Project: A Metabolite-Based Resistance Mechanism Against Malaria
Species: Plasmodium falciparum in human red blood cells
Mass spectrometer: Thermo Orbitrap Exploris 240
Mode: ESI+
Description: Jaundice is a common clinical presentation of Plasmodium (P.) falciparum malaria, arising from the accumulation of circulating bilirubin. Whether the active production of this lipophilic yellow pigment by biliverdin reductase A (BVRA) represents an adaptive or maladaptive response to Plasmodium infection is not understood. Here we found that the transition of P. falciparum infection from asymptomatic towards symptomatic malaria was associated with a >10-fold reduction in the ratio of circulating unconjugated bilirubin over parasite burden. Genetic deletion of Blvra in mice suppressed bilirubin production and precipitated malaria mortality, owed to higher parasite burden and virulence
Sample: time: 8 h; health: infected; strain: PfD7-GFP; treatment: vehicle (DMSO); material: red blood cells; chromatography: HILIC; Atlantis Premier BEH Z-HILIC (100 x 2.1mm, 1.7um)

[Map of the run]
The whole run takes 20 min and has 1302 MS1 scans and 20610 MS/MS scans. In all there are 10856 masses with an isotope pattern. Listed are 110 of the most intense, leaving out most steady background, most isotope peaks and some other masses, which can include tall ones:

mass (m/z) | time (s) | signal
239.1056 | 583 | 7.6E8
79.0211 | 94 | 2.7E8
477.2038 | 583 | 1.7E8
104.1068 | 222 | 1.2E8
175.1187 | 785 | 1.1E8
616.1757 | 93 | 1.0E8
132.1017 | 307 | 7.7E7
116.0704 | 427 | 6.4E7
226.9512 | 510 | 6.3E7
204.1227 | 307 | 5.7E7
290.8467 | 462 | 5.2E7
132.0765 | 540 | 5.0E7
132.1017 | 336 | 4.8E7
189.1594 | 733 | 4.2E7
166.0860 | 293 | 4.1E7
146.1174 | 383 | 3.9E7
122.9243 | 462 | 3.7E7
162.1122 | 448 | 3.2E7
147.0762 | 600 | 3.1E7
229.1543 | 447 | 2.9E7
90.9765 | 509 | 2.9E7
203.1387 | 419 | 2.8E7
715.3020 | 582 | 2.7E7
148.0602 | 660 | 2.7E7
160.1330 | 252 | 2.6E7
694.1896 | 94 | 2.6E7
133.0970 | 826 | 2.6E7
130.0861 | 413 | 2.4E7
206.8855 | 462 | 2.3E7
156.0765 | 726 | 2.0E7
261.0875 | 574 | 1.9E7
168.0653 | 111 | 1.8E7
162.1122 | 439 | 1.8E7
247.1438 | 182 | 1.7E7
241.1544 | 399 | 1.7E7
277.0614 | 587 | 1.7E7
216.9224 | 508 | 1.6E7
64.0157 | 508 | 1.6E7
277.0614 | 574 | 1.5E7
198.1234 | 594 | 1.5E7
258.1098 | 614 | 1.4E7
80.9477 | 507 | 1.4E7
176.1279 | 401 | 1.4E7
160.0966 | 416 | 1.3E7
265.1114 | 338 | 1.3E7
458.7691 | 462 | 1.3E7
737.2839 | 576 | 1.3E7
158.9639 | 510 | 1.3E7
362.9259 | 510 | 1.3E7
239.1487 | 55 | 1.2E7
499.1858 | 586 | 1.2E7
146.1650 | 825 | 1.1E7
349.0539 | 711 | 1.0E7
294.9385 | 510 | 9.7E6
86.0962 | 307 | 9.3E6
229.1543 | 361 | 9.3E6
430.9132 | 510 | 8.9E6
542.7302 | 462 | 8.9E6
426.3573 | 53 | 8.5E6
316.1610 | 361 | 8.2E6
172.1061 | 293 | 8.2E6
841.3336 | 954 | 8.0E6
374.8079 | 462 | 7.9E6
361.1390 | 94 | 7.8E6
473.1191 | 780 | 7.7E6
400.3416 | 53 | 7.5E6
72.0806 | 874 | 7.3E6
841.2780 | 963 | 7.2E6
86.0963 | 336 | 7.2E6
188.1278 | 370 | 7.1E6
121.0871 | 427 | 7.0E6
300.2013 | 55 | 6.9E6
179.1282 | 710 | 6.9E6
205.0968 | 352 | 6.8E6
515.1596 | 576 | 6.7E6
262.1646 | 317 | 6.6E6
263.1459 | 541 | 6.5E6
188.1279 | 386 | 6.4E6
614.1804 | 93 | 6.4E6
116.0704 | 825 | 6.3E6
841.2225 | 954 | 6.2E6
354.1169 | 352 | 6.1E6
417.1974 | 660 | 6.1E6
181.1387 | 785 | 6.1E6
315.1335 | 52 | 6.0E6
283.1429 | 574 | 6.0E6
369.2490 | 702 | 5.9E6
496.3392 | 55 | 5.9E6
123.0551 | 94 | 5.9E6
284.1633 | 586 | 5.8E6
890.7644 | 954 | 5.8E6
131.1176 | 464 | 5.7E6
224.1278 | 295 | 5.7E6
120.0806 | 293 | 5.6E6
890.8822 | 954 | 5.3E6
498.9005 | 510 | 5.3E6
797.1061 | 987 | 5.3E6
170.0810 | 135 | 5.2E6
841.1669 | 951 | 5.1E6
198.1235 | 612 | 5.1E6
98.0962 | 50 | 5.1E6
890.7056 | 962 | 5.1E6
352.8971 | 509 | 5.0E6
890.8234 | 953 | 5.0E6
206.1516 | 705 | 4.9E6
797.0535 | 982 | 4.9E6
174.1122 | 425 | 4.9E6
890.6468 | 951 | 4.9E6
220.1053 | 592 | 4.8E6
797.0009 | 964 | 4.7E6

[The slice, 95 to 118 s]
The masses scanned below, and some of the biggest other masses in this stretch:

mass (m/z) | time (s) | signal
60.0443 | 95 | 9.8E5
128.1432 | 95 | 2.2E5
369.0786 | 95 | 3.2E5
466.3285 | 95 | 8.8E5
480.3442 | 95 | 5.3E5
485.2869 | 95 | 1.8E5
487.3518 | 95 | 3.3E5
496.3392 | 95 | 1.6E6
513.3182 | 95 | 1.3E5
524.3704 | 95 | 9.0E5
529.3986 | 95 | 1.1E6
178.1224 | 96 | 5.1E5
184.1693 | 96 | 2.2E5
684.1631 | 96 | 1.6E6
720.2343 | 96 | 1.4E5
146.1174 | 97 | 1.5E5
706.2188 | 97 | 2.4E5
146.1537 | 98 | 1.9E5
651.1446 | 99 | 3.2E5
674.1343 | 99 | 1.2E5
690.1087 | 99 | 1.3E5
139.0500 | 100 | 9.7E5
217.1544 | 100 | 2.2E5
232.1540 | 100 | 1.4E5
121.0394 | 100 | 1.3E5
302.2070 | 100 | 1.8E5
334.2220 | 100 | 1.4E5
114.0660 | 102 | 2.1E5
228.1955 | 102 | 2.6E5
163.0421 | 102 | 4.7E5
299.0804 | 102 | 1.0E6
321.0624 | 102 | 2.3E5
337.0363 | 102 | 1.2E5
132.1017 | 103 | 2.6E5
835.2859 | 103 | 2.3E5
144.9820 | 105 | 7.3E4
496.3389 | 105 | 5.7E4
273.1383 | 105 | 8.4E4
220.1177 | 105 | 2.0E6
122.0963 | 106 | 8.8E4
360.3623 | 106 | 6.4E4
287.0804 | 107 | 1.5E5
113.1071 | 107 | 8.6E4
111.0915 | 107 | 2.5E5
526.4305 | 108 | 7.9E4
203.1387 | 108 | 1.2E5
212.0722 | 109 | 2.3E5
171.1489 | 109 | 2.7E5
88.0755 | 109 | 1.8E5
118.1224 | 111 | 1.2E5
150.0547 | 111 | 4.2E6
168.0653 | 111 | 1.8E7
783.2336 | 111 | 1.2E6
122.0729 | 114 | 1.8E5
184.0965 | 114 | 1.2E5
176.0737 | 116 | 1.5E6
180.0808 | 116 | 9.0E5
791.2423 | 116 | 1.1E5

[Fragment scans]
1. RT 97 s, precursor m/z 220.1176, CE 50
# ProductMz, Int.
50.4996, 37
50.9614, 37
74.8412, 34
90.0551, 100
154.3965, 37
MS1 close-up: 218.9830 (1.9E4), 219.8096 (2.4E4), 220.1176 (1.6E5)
The ion is C9H18NO5+. A better scan would help confirm this. Some main peaks are unassigned, so the spectrum may be mixed.

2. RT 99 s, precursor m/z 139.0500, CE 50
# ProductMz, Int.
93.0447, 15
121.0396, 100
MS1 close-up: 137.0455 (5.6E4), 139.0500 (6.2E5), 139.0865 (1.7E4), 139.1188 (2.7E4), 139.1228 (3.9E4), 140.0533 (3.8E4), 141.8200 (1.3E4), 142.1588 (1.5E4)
Likely formula C6H6N2O2 ([M+H]+, ion C6H7N2O2+).
Annotated peaks:
121.0396 = C6H5N2O+ (loss of H2O)
93.0447 = C5H5N2+ (loss of CH2O2)
Chance of each structure for C6H6N2O2 [M+H]+:
Urocanic acid, O=C(O)C=Cc1cnc[nH]1: 0.41
2-aminonicotinic acid, Nc1ncccc1C(=O)O: 0.04
none of these: 0.55

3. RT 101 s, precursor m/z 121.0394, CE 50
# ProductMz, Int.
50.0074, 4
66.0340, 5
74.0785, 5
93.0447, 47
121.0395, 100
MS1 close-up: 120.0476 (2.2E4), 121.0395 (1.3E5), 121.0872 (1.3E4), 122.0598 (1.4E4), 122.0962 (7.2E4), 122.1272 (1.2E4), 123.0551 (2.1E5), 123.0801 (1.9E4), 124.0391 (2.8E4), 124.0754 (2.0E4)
Comes out with scan 2, and together they fit one molecule, C6H6N2O2, as [M+H]+ there and [M+H-H2O]+ here. The ion is then C6H5N2O+.
Annotated peaks:
121.0395 = precursor
93.0447 = C5H5N2+ (loss of CO)
66.0340 = C4H4N+ (loss of C2HNO)

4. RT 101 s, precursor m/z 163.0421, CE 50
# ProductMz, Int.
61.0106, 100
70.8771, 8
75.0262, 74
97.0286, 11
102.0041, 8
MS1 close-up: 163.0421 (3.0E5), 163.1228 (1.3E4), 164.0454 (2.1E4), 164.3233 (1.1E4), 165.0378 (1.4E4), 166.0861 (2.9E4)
The ion is C6H11O3S+.
Annotated peaks:
97.0286 = C5H5O2+
75.0262 = C3H7S+ (loss of C3H4O3)
61.0106 = C2H5S+ (loss of C4H6O3)

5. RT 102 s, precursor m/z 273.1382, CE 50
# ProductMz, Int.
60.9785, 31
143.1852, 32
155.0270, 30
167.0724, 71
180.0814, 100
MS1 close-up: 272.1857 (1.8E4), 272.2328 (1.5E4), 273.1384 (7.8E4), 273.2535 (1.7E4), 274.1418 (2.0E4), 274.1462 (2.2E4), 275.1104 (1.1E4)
The ion is C19H17N2+. A better scan would help confirm this.
Annotated peaks:
180.0814 = C13H10N+ (loss of C6H7N)
167.0724 = C12H9N+•
Chance of each structure for C19H16N2 [M+H]+:
9-(2-pyridin-2-ylethyl)carbazole, c1ccc(CCn2c3ccccc3c3ccccc32)nc1: 0.07
9-(2-pyridin-4-ylethyl)carbazole, c1ccc2c(c1)c1ccccc1n2CCc1ccncc1: 0.05
none of these: 0.88

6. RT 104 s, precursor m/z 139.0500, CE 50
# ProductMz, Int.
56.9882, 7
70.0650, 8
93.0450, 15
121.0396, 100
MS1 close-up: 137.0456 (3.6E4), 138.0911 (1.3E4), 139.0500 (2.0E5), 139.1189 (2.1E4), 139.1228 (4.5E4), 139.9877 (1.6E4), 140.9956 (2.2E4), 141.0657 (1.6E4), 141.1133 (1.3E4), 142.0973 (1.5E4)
Likely formula C6H6N2O2 ([M+H]+, ion C6H7N2O2+).
Annotated peaks:
121.0396 = C6H5N2O+ (loss of H2O)
93.0450 = C5H5N2+ (loss of CH2O2)
Chance of each structure for C6H6N2O2 [M+H]+:
Urocanic acid, O=C(O)C=Cc1cnc[nH]1: 0.41
2-aminonicotinic acid, Nc1ncccc1C(=O)O: 0.06
Nicoxamat, O=C(NO)c1cccnc1: 0.04
none of these: 0.49

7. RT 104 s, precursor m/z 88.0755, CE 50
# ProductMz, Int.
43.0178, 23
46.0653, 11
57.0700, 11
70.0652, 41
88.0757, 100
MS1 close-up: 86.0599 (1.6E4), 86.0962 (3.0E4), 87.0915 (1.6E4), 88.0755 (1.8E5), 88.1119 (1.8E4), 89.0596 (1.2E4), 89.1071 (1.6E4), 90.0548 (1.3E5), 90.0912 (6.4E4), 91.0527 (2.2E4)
Likely formula C4H9NO ([M+H]+, ion C4H10NO+).
Annotated peaks:
88.0757 = precursor
70.0652 = C4H8N+ (loss of H2O)
46.0653 = C2H8N+ (loss of C2H2O)
43.0178 = C2H3O+ (loss of C2H7N)

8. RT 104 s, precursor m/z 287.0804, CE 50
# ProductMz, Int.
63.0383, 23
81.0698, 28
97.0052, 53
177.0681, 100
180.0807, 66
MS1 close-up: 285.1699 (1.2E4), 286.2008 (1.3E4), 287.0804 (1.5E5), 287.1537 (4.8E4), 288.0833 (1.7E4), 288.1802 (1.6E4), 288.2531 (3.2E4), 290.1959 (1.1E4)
Likely formula C9H20O6P2 ([M+H]+, ion C9H21O6P2+).
Annotated peaks:
177.0681 = C7H14O3P+ (loss of C2H7O3P)
97.0052 = CH6O3P+ (loss of C8H15O3P)
81.0698 = C6H9+
Chance of each structure for C9H20O6P2 [M+H]+:
CCC1(COP(C)(=O)OC)COP(C)(=O)OC1: 0.40
none of these: 0.60

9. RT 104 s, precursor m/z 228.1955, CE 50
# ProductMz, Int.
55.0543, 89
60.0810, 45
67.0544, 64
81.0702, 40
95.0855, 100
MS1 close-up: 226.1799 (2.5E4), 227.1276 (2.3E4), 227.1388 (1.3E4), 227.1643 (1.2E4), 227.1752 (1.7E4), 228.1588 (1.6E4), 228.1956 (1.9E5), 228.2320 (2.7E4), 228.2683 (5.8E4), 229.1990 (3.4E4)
The ion is C13H26NO2+.
Annotated peaks:
95.0855 = C7H11+ (loss of C6H15NO2)
81.0702 = C6H9+ (loss of C7H17NO2)
67.0544 = C5H7+ (loss of C8H19NO2)
60.0810 = C3H10N+ (loss of C10H16O2)
55.0543 = C4H7+ (loss of C9H19NO2)
Chance of each structure for C13H22O2 [M+NH4]+:
Neryl propionate, CCC(=O)OCC=C(C)CCC=C(C)C: 0.28
none of these: 0.72

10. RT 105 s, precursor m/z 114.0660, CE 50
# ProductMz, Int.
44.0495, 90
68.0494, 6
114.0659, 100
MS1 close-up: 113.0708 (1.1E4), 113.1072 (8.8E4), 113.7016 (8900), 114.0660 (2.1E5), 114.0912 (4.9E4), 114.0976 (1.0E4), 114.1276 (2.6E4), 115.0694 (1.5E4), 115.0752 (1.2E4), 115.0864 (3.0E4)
Likely formula C4H7N3O ([M+H]+, ion C4H8N3O+).
Annotated peaks:
114.0659 = precursor
44.0495 = C2H6N+ (loss of C2H2N2O)
Chance of each structure for C4H7N3O [M+H]+:
Creatinine, CN1CC(=O)NC1=N: 0.40
none of these: 0.60

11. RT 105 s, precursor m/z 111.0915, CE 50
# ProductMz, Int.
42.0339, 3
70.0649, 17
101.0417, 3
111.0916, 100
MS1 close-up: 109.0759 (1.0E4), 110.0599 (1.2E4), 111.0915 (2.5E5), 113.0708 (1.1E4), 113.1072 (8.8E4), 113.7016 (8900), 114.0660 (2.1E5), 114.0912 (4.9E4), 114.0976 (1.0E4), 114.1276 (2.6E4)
The ion is C6H11N2+.
Annotated peaks:
111.0916 = precursor
70.0649 = C4H8N+ (loss of C2H3N)
42.0339 = C2H4N+ (loss of C4H7N)

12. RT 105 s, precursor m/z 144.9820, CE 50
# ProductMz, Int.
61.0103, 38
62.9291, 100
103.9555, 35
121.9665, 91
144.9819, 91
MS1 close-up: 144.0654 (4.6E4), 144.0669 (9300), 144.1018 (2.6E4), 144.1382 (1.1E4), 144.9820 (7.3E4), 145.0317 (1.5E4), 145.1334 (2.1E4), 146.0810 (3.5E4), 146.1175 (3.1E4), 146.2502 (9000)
Likely inorganic or metal-containing ion.

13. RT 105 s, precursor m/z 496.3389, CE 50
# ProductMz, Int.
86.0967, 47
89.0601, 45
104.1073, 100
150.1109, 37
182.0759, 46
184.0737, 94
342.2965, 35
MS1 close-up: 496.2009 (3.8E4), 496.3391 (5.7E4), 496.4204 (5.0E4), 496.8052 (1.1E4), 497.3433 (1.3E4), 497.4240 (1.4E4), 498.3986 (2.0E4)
The ion is C24H51NO7P+. Class: Glycerophospholipids.
Annotated peaks:
184.0737 = C5H15NO4P+
104.1073 = C5H14NO+
86.0967 = C5H12N+

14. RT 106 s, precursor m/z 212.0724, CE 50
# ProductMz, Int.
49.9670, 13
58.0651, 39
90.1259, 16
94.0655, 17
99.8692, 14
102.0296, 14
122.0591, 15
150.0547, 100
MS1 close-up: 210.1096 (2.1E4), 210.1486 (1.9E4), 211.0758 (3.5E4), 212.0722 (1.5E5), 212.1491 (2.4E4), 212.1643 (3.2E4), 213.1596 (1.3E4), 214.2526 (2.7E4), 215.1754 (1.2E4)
Fragments with one fitting formula: 58.0651 C3H8N+.

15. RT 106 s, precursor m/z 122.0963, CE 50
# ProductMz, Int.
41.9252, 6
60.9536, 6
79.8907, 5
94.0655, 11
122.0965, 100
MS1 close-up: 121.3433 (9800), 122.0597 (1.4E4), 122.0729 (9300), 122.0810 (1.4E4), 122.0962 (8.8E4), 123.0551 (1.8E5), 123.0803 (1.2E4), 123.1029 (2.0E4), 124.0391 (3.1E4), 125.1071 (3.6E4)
Likely formula C8H11N ([M+H]+, ion C8H12N+).

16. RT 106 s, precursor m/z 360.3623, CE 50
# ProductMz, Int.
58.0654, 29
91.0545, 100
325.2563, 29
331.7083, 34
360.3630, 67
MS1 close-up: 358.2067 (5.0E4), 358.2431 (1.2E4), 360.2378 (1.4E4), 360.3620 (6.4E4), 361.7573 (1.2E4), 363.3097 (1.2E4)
Likely Cetalkonium, CCCCCCCCCCCCCCCC[N+](C)(C)Cc1ccccc1 or a close isomer (C25H46N, [M]+).
Annotated peaks:
360.3630 = precursor
91.0545 = C7H7+
58.0654 = C3H8N+
Chance of each structure for C25H46N [M]+:
Cetalkonium, CCCCCCCCCCCCCCCC[N+](C)(C)Cc1ccccc1: 0.48
none of these: 0.52

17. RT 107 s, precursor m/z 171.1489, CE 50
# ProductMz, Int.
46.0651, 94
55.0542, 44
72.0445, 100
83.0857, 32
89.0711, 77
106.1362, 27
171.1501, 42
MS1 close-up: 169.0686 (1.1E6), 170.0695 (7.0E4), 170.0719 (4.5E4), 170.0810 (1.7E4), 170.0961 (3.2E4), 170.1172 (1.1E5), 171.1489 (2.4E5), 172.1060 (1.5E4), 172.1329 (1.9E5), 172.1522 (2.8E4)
C9H18N2O, seen as [M+H]+; assigned to 3-Cyclohexyl-1,1-dimethylurea, CN(C)C(=O)NC1CCCCC1.
Annotated peaks:
171.1501 = precursor
89.0711 = C3H9N2O+ (loss of C6H10)
83.0857 = C6H11+ (piece *C1CCCCC1)
72.0445 = C3H6NO+ (loss of C6H13N)
55.0542 = C4H7+ (loss of C5H12N2O)
46.0651 = C2H8N+ (loss of C7H11NO)
Chance of each structure for C9H18N2O [M+H]+:
3-Cyclohexyl-1,1-dimethylurea, CN(C)C(=O)NC1CCCCC1: 0.92
none of these: 0.08

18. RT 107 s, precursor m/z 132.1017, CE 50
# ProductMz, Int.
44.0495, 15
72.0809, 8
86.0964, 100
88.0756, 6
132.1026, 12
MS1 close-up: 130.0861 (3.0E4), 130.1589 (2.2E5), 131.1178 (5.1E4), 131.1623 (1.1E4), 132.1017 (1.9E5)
Likely formula C6H13NO2 ([M+H]+, ion C6H14NO2+). Class: Carboxylic acids and derivatives.
Annotated peaks:
132.1026 = precursor
88.0756 = C4H10NO+ (loss of C2H4O)
86.0964 = C5H12N+ (loss of CH2O2)
72.0809 = C4H10N+ (loss of C2H4O2)
44.0495 = C2H6N+ (loss of C4H8O2)
Chance of each structure for C6H13NO2 [M+H]+:
Leucine, CC(C)CC(N)C(=O)O: 0.11
none of these: 0.89

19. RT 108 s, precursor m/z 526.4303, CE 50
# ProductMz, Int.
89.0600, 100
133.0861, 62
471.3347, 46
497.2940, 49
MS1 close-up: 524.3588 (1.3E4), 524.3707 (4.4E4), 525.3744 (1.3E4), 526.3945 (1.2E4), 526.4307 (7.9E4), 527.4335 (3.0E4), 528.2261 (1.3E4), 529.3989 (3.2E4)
Tentative composition C27H60NO8+. A better scan would help confirm this.

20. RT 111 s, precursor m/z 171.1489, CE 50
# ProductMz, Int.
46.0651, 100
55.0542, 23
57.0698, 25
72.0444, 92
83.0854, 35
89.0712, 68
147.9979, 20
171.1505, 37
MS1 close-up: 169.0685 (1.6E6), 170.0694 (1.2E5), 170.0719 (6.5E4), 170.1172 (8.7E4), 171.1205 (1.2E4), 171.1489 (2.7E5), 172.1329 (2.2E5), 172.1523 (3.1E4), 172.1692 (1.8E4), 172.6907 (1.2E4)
C9H18N2O, seen as [M+H]+; assigned to 3-Cyclohexyl-1,1-dimethylurea, CN(C)C(=O)NC1CCCCC1. Class: Organic carbonic acids and derivatives.
Annotated peaks:
171.1505 = precursor
89.0712 = C3H9N2O+ (loss of C6H10)
83.0854 = C6H11+ (piece *C1CCCCC1)
72.0444 = C3H6NO+ (loss of C6H13N)
57.0698 = C4H9+ (loss of C5H10N2O)
55.0542 = C4H7+ (loss of C5H12N2O)
46.0651 = C2H8N+ (loss of C7H11NO)
Chance of each structure for C9H18N2O [M+H]+:
3-Cyclohexyl-1,1-dimethylurea, CN(C)C(=O)NC1CCCCC1: 0.92
none of these: 0.08

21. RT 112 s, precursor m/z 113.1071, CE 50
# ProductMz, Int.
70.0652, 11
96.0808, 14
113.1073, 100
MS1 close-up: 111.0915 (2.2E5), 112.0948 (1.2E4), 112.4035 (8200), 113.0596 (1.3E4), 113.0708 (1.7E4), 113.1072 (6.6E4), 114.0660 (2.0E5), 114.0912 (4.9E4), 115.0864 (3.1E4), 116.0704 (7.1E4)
The ion is C6H13N2+.
Annotated peaks:
113.1073 = precursor
96.0808 = C6H10N+ (loss of NH3)
70.0652 = C4H8N+ (loss of C2H5N)
Chance of each structure for C6H12N2 [M+H]+:
2,4,5-trimethyl-2,3-dihydro-1H-imidazole, CC1=C(C)NC(C)N1: 0.06
5,6-dimethyl-1,2,3,6-tetrahydropyrazine, CC1=NCCNC1C: 0.06
1,2,3,6,7,8-hexahydro-1,4-diazocine, C1=NCCNCCC1: 0.06
1-[(2R)-pyrrolidin-2-yl]ethanimine, CC(=N)C1CCCN1: 0.03
none of these: 0.79

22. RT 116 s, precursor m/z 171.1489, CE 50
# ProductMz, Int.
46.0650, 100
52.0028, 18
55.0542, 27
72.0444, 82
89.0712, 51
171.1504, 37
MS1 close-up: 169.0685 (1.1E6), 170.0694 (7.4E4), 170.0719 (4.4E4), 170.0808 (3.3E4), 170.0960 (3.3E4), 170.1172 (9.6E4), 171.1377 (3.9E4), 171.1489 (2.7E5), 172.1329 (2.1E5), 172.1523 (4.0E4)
Likely formula C9H18N2O ([M+H]+, ion C9H19N2O+). Class: Organic carbonic acids and derivatives.
Annotated peaks:
171.1504 = precursor
89.0712 = C3H9N2O+ (loss of C6H10)
72.0444 = C3H6NO+ (loss of C6H13N)
55.0542 = C4H7+ (loss of C5H12N2O)
46.0650 = C2H8N+ (loss of C7H11NO)
Chance of each structure for C9H18N2O [M+H]+:
3-Cyclohexyl-1,1-dimethylurea, CN(C)C(=O)NC1CCCCC1: 0.19
none of these: 0.81

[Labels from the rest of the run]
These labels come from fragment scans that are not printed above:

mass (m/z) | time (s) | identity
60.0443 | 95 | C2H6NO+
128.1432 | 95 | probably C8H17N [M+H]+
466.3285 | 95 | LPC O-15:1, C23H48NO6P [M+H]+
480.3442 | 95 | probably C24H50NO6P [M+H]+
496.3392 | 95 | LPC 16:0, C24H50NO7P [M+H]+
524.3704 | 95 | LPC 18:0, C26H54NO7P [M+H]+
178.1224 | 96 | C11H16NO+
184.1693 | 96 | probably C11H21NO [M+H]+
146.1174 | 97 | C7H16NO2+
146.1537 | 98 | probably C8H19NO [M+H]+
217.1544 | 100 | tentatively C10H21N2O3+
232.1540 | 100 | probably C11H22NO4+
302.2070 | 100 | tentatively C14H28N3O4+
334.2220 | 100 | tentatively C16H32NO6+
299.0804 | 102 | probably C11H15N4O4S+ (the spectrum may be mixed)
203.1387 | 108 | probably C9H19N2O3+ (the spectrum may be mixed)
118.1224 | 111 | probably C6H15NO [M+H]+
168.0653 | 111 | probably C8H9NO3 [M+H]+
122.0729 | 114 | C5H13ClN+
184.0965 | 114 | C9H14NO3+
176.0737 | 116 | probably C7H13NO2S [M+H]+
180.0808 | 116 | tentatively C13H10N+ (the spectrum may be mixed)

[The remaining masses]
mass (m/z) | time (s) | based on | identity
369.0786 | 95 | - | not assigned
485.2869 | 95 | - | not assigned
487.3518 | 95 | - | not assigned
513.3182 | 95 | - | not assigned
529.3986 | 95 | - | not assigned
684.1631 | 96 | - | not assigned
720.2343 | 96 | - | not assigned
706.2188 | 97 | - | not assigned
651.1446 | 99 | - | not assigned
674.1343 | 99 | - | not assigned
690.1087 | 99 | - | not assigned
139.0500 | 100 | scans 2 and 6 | probably C6H6N2O2 [M+H]+
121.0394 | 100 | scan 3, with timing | probably [M+H-H2O]+ of the molecule that gives 139.0500 (C6H6N2O2)
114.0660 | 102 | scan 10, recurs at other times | probably C4H7N3O [M+H]+ (perhaps background, or a peak's tail)
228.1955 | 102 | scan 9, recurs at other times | C13H26NO2+ (perhaps background, or a peak's tail)
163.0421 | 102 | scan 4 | C6H11O3S+
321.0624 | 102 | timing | probably [M+Na]+ of the molecule that gives 299.0804 (C11H14N4O4S)
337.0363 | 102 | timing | probably [M+K]+ of the molecule that gives 299.0804 (C11H14N4O4S)
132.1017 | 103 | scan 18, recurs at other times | probably C6H13NO2 [M+H]+ (perhaps background, or a peak's tail)
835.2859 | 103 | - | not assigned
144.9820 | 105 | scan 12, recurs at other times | probably an inorganic or metal-containing ion (perhaps background, or a peak's tail)
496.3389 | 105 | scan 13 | C24H51NO7P+
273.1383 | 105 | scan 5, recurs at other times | probably C19H17N2+ (perhaps background, or a peak's tail)
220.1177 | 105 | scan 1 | probably C9H18NO5+ (the spectrum may be mixed)
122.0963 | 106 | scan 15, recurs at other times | probably C8H11N [M+H]+ (perhaps background, or a peak's tail)
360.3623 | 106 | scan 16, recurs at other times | likely Cetalkonium or an isomer, C25H46N [M]+, usually a lab contaminant (perhaps background, or a peak's tail)
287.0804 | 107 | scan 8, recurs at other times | probably C9H20O6P2 [M+H]+ (perhaps background, or a peak's tail)
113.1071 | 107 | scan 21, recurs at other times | C6H13N2+ (perhaps background, or a peak's tail)
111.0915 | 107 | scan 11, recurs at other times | C6H11N2+ (perhaps background, or a peak's tail)
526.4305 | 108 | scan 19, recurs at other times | tentatively C27H60NO8+ (perhaps background, or a peak's tail)
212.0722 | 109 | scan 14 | not assigned
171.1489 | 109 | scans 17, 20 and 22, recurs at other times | 3-Cyclohexyl-1,1-dimethylurea, C9H18N2O [M+H]+ (perhaps background, or a peak's tail)
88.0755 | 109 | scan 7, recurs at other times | probably C4H9NO [M+H]+ (perhaps background, or a peak's tail)
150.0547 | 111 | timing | probably [M+H-H2O]+ of the molecule that gives 168.0653 (C8H9NO3)
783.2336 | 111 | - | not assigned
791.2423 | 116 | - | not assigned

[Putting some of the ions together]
- At 100 s, 2 masses probably come from one molecule, C6H6N2O2: 139.0500 [M+H]+ and 121.0394 [M+H-H2O]+.
- At 102 s, 3 masses probably come from one molecule, C11H14N4O4S: 299.0804 [M+H]+, 321.0624 [M+Na]+ and 337.0363 [M+K]+.
- At 111 s, 2 masses probably come from one molecule, C8H9NO3: 168.0653 [M+H]+ and 150.0547 [M+H-H2O]+.